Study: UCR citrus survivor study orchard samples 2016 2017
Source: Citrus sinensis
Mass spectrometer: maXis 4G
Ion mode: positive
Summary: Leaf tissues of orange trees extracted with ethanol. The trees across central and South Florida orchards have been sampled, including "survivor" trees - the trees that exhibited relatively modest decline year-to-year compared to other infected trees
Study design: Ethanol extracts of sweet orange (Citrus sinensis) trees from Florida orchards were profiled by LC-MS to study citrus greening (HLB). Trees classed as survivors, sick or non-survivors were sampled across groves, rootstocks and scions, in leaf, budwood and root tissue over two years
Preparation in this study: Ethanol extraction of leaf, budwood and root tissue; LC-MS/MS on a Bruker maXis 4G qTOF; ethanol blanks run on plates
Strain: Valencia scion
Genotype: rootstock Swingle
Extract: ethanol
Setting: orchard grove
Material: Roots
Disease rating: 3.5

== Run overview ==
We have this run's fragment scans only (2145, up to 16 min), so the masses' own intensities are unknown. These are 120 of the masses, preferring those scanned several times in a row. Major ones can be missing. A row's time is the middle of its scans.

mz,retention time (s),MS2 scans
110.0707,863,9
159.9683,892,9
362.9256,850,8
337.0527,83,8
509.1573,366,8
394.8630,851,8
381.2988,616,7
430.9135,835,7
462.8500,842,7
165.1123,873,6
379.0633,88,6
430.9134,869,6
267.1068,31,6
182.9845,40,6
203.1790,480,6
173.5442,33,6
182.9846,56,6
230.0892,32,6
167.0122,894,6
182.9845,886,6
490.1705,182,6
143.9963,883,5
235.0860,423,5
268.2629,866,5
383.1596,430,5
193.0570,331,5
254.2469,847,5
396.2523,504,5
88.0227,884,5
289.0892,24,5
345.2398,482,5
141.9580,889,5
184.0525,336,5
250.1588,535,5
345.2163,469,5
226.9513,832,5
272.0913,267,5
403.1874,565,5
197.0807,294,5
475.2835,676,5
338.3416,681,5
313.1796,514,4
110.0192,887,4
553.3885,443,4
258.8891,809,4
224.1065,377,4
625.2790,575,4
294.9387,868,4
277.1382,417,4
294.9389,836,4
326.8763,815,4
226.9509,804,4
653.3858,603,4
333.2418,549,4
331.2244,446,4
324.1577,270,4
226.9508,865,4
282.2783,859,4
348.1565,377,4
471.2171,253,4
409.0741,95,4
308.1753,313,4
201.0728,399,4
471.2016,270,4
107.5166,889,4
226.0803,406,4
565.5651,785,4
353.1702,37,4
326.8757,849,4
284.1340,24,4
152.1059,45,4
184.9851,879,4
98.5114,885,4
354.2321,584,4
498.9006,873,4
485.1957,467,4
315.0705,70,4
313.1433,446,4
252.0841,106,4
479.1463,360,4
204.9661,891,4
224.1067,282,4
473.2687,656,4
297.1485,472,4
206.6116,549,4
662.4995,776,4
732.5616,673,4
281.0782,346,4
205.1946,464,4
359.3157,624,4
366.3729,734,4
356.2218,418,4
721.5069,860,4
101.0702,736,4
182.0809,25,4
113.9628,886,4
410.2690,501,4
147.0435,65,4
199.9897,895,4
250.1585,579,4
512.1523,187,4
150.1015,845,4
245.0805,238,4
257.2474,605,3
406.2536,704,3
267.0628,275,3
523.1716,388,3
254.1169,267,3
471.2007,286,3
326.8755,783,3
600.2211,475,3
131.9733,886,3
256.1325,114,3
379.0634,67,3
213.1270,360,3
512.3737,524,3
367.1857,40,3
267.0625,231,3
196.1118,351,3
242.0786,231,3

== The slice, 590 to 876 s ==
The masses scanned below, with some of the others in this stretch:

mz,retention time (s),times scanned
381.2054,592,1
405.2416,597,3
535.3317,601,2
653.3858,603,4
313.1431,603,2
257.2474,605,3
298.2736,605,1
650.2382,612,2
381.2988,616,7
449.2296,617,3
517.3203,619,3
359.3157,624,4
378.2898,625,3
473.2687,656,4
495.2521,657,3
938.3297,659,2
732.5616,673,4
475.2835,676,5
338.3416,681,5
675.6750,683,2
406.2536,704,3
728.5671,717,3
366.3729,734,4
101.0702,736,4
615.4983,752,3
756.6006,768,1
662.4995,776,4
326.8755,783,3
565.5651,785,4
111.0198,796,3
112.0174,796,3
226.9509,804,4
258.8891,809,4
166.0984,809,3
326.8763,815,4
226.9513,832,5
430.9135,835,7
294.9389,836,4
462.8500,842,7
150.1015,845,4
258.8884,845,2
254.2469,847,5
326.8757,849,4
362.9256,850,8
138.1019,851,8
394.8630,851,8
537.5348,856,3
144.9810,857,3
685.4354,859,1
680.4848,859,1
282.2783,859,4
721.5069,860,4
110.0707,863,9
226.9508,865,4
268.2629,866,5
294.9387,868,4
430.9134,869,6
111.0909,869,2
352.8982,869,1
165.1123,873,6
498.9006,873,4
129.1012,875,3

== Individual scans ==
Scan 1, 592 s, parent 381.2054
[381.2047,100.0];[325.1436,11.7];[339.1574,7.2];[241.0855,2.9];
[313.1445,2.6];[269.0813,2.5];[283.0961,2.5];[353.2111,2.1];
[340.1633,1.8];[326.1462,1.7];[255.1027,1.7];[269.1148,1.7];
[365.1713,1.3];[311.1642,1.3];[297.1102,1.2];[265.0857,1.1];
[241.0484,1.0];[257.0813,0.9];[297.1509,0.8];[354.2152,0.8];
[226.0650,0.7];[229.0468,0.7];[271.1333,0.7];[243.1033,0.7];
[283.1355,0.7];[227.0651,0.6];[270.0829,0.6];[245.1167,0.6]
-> Level 3: C24H28O4 | [M+H]+ | Clausarin or isomer | CC(C)(C=C)c1cc2c(O)c3c(c(C(C)(C)C=C)c2oc1=O)OC(C)(C)C=C3.
Peak formulas, by exact mass: m/z 229.0468 C13H9O4+; m/z 241.0484 C14H9O4+; m/z 241.0855 C15H13O3+; m/z 245.1167 C15H17O3+; m/z 255.1027 C16H15O3+; m/z 257.0813 C15H13O4+; m/z 269.0813 C16H13O4+; m/z 269.1148 C17H17O3+; m/z 283.0961 C17H15O4+ (C7H14 lost); m/z 297.1102 C18H17O4+ (C6H12 lost); m/z 311.1642 C20H23O3+ (C4H6O lost); m/z 313.1445 C19H21O4+ (C5H8 lost); m/z 325.1436 C20H21O4+ (C4H8 lost); m/z 339.1574 C21H23O4+ (C3H6 lost); m/z 353.2111 C23H29O3+ (CO lost); m/z 381.2047 precursor

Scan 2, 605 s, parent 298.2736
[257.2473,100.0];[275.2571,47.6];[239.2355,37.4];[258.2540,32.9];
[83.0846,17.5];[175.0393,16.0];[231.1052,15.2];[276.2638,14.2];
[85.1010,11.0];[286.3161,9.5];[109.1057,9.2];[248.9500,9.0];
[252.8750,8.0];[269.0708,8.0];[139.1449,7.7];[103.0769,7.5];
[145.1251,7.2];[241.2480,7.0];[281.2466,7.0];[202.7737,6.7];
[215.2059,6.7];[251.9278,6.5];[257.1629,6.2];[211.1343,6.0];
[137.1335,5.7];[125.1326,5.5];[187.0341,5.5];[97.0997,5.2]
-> The ion is C18H36NO2+.
Peak formulas, by exact mass: m/z 83.0846 C6H11+; m/z 85.1010 C6H13+; m/z 97.0997 C7H13+; m/z 125.1326 C9H17+; m/z 239.2355 C16H31O+ (C2H5NO lost); m/z 257.2473 C16H33O2+ (C2H3N lost); m/z 281.2466 C18H33O2+ (NH3 lost)

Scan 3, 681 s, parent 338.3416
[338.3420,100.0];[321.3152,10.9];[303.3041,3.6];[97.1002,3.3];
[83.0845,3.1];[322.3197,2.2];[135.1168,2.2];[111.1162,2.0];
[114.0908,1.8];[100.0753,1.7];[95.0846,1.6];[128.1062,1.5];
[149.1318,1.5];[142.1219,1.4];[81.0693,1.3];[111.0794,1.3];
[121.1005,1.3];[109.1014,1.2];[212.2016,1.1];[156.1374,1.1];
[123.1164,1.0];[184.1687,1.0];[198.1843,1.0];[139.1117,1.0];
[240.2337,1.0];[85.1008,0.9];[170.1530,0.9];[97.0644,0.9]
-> C22H43NO, seen as [M+H]+: FA 22:1 amide. Compound class: fatty acid amide.
Peak formulas, by exact mass: m/z 81.0693 C6H9+; m/z 83.0845 C6H11+; m/z 85.1008 C6H13+; m/z 95.0846 C7H11+; m/z 97.0644 C6H9O+; m/z 97.1002 C7H13+; m/z 100.0753 C5H10NO+; m/z 109.1014 C8H13+; m/z 111.0794 C7H11O+; m/z 111.1162 C8H15+; m/z 114.0908 C6H12NO+; m/z 121.1005 C9H13+; m/z 123.1164 C9H15+; m/z 128.1062 C7H14NO+; m/z 135.1168 C10H15+; m/z 139.1117 C9H15O+; m/z 142.1219 C8H16NO+; m/z 149.1318 C11H17+; m/z 156.1374 C9H18NO+; m/z 170.1530 C10H20NO+; m/z 184.1687 C11H22NO+; m/z 198.1843 C12H24NO+; m/z 212.2016 C13H26NO+; m/z 303.3041 C22H39+ (H2O + NH3 lost); m/z 321.3152 C22H41O+ (NH3 lost); m/z 338.3420 precursor

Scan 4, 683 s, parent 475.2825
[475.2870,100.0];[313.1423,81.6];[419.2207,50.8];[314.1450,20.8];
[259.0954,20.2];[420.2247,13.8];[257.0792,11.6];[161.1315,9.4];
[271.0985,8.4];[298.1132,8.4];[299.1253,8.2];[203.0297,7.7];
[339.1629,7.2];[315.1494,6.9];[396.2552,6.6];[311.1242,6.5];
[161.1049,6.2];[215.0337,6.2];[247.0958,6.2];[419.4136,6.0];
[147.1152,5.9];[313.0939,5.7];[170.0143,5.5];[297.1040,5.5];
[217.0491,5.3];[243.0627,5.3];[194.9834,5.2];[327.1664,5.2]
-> Candidate ion formulas, none certain: C23H43N2O6S+ 0.12. Neutral losses: C4H8 to 419.2207.

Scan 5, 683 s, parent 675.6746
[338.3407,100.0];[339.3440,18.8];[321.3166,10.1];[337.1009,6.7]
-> Comes out with scan 3, and the two masses fit one molecule, C22H43NO, as [M+H]+ there and [2M+H]+ here. That would make the ion C44H87N2O2+.
Peak formulas, by exact mass: m/z 321.3166 C22H41O+; m/z 338.3407 C22H44NO+

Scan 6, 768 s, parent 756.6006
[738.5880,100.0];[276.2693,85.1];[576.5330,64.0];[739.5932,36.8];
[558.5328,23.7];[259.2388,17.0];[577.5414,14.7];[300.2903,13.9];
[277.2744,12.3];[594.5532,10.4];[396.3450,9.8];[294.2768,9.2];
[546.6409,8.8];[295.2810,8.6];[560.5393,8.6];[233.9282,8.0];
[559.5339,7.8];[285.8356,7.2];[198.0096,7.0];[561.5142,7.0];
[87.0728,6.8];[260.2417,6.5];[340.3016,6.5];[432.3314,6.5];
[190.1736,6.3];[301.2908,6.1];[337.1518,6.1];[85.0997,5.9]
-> C43H82NO9+; most likely C43H81NO9 as [M+H]+. No structure assigned.
Peak formulas, by exact mass: m/z 85.0997 C6H13+; m/z 259.2388 C19H31+; m/z 276.2693 C19H34N+; m/z 294.2768 C19H36NO+; m/z 300.2903 C18H38NO2+; m/z 396.3450 C24H46NO3+; m/z 432.3314 C23H46NO6+; m/z 560.5393 C37H70NO2+; m/z 576.5330 C37H70NO3+; m/z 594.5532 C41H72NO+; m/z 738.5880 C43H80NO8+ (H2O lost)

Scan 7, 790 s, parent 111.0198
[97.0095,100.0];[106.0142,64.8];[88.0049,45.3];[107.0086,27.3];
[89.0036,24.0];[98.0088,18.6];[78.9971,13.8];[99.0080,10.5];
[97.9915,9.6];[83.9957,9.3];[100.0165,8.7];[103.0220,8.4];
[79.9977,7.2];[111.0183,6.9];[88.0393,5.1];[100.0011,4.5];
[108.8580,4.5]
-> Not annotated.

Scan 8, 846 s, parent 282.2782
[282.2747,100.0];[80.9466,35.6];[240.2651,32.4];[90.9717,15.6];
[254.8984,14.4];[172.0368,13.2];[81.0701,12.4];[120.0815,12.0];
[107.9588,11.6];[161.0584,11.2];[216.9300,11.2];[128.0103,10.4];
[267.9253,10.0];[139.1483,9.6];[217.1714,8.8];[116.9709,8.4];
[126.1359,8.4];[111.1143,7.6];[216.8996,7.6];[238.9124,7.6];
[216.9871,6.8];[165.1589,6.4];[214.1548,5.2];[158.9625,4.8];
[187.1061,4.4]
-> Neutral losses: C2H2O to 240.2651. Fragments with one fitting formula: 139.1483 C10H19+, 81.0701 C6H9+.

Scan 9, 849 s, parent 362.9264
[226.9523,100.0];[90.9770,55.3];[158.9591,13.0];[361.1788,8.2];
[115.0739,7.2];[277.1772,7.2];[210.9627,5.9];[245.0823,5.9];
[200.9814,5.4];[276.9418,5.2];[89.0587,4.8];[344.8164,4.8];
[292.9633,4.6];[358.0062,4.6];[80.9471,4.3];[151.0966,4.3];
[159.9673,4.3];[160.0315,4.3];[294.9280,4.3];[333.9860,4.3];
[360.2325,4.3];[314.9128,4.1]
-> Likely salt cluster ion.

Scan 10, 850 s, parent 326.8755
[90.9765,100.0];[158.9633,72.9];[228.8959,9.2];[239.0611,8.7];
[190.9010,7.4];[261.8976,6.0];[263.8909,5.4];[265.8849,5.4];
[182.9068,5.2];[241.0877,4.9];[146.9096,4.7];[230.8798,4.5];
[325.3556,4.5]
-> Likely inorganic or metal-containing ion.

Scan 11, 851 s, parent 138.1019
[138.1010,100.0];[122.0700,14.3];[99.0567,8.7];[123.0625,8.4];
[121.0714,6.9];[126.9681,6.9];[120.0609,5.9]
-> Tentative composition C7H12N3+.

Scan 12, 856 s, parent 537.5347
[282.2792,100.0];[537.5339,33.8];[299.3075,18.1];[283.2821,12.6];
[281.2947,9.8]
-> [M+H]+ of C34H68N2O2; a weak lead is N-[2-(hexadecanoylamino)ethyl]hexadecanamide, CCCCCCCCCCCCCCCC(=O)NCCNC(=O)CCCCCCCCCCCCCCC or something close to it. Likely class: Fatty Acyls.
Peak formulas, by exact mass: m/z 281.2947 C18H37N2+; m/z 282.2792 C18H36NO+; m/z 537.5339 precursor

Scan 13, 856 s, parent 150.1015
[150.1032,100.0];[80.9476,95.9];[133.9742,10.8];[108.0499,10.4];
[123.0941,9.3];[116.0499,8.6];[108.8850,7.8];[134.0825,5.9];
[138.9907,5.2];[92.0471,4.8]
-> Tentative composition C8H12N3+. A better scan would help confirm this.

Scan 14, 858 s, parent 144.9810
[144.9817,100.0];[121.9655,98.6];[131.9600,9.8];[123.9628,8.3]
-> Likely inorganic or metal-containing ion.

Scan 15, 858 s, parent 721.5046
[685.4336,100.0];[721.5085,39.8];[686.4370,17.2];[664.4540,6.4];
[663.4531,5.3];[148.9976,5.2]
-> Tentative composition C44H70N2O4P+. This ion alone may not settle the call. Some main peaks are unassigned, so the spectrum may be mixed.

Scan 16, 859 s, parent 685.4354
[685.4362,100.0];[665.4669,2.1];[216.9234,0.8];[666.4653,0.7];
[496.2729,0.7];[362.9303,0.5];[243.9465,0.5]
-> Tentative composition C42H63NaO4P+. This ion alone may not settle the call.

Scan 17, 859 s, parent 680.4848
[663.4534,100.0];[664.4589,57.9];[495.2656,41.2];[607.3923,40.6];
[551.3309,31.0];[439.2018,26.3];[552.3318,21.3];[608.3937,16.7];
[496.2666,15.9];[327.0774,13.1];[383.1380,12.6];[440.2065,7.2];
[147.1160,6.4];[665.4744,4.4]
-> Likely Tris(2,4-di-tert-butylphenyl)phosphate, CC(C)(C)c1ccc(OP(=O)(Oc2ccc(C(C)(C)C)cc2C(C)(C)C)Oc2ccc(C(C)(C)C)cc2C(C)(C)C)c(C(C)(C)C)c1 (C42H63O4P, [M+NH4]+).
Chance of each structure for C42H63O4P [M+NH4]+: Tris(2,4-di-tert-butylphenyl)phosphate, CC(C)(C)c1ccc(OP(=O)(Oc2ccc(C(C)(C)C)cc2C(C)(C)C)Oc2ccc(C(C)(C)C)cc2C(C)(C)C)c(C(C)(C)C)c1: 77%; none of these: 23%
Peak formulas, by exact mass: m/z 147.1160 C11H15+; m/z 383.1380 C22H24O4P+; m/z 439.2018 C26H32O4P+; m/z 495.2656 C30H40O4P+; m/z 551.3309 C34H48O4P+; m/z 607.3923 C38H56O4P+ (C4H11N lost); m/z 663.4534 C42H64O4P+ (NH3 lost)

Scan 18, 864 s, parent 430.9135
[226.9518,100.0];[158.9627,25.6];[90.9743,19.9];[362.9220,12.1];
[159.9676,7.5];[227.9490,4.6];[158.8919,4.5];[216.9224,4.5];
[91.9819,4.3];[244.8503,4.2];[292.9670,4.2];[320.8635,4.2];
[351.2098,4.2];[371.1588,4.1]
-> Likely salt cluster ion.

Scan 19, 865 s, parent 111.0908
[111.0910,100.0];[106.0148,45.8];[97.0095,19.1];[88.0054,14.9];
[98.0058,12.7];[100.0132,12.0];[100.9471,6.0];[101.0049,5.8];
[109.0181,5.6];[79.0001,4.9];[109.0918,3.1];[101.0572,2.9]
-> Tentative composition C6H11N2+.

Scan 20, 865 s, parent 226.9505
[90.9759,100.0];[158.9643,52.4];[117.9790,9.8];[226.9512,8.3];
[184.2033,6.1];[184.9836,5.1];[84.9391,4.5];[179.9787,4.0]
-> Likely salt cluster ion. A better scan would help confirm this.

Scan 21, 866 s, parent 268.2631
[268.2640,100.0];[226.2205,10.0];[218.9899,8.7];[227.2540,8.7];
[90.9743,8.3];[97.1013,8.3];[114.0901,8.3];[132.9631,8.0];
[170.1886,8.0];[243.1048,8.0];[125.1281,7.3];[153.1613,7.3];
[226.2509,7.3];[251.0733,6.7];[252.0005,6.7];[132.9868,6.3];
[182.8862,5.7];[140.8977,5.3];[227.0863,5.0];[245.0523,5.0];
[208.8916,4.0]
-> Tentative composition C17H34NO+. A better scan would help confirm this.

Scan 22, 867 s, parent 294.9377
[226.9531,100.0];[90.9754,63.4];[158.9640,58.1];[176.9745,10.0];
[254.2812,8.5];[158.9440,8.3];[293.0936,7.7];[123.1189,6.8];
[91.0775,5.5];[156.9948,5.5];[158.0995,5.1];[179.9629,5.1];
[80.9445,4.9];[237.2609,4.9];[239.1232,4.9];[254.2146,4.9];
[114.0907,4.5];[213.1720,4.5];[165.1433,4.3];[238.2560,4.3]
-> Likely salt cluster ion.

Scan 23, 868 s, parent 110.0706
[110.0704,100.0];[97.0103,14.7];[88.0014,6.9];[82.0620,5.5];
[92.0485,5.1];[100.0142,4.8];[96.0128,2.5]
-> C5H8N3+; most likely C5H7N3 as [M+H]+. No structure assigned.

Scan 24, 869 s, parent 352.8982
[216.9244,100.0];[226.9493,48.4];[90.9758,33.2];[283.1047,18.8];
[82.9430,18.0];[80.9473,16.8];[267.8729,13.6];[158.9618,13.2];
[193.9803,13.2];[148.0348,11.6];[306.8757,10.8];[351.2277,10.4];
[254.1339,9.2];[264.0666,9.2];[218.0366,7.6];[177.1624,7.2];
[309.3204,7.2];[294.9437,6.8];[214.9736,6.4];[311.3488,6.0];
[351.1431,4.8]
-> Likely inorganic or metal-containing ion.

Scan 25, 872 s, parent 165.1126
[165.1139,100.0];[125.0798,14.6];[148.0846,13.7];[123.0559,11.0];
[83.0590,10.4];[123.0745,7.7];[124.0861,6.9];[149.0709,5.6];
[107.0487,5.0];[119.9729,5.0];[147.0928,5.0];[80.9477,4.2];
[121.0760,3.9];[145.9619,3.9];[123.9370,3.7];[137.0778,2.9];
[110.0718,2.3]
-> Tentative composition C8H13N4+. A better scan would help confirm this.

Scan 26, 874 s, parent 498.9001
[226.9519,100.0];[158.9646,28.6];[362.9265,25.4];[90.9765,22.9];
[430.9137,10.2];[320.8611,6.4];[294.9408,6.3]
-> Likely salt cluster ion.

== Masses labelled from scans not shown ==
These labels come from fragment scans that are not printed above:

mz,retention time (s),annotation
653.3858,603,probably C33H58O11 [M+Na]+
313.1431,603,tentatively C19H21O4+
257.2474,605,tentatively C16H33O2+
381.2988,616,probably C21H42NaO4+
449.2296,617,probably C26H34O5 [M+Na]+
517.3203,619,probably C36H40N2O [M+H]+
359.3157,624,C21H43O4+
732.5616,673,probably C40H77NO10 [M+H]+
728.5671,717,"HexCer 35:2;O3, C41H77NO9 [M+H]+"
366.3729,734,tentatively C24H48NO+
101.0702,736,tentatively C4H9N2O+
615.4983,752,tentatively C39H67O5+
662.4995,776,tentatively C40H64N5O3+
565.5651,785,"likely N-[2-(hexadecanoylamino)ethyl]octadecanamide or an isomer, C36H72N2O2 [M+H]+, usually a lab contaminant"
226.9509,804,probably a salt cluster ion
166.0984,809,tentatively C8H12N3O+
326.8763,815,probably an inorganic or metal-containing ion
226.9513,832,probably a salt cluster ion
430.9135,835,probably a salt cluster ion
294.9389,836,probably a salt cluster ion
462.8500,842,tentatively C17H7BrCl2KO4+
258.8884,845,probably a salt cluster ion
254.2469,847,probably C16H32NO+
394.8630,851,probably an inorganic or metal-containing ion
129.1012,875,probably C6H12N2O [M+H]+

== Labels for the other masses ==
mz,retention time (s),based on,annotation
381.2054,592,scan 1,"tentatively Clausarin or an isomer, C24H28O4 [M+H]+"
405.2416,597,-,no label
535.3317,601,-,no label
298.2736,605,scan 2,C18H36NO2+
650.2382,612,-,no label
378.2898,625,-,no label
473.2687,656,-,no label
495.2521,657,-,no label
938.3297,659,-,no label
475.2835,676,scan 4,no label
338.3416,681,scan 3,"putatively FA 22:1 amide, C22H43NO [M+H]+, usually a lab contaminant"
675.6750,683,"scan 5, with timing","probably [2M+H]+ of the molecule that gives 338.3416 (putatively FA 22:1 amide), usually a lab contaminant"
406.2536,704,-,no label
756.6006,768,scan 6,probably C43H81NO9 [M+H]+
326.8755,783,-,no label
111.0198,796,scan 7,no label
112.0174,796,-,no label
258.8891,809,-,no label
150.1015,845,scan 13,tentatively C8H12N3+
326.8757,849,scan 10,probably an inorganic or metal-containing ion
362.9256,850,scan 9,probably a salt cluster ion
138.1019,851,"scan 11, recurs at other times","tentatively C7H12N3+ (perhaps background, or a peak's tail)"
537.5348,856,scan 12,"tentatively N-[2-(hexadecanoylamino)ethyl]hexadecanamide or an isomer, C34H68N2O2 [M+H]+, usually a lab contaminant"
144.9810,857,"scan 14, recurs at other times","probably an inorganic or metal-containing ion (perhaps background, or a peak's tail)"
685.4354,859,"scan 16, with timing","probably [M+Na]+ of the molecule that gives 680.4848 (likely Tris(2,4-di-tert-butylphenyl)phosphate), usually a lab contaminant"
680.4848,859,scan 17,"likely Tris(2,4-di-tert-butylphenyl)phosphate, C42H63O4P [M+NH4]+, usually a lab contaminant"
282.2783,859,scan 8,no label
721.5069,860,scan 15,tentatively C44H70N2O4P+ (the spectrum may be mixed)
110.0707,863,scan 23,probably C5H7N3 [M+H]+
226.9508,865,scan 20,probably a salt cluster ion
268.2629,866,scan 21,tentatively C17H34NO+
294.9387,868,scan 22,probably a salt cluster ion
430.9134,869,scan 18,probably a salt cluster ion
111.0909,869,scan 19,tentatively C6H11N2+
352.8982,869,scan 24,probably an inorganic or metal-containing ion
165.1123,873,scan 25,tentatively C8H13N4+
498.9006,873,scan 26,probably a salt cluster ion

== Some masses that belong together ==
- At 681 s, 2 masses probably come from one molecule, putatively FA 22:1 amide (C22H43NO), usually a lab contaminant: 338.3416 [M+H]+ and 675.6750 [2M+H]+.
- At 859 s, 2 masses probably come from one molecule, likely Tris(2,4-di-tert-butylphenyl)phosphate (C42H63O4P), usually a lab contaminant: 680.4848 [M+NH4]+ and 685.4354 [M+Na]+.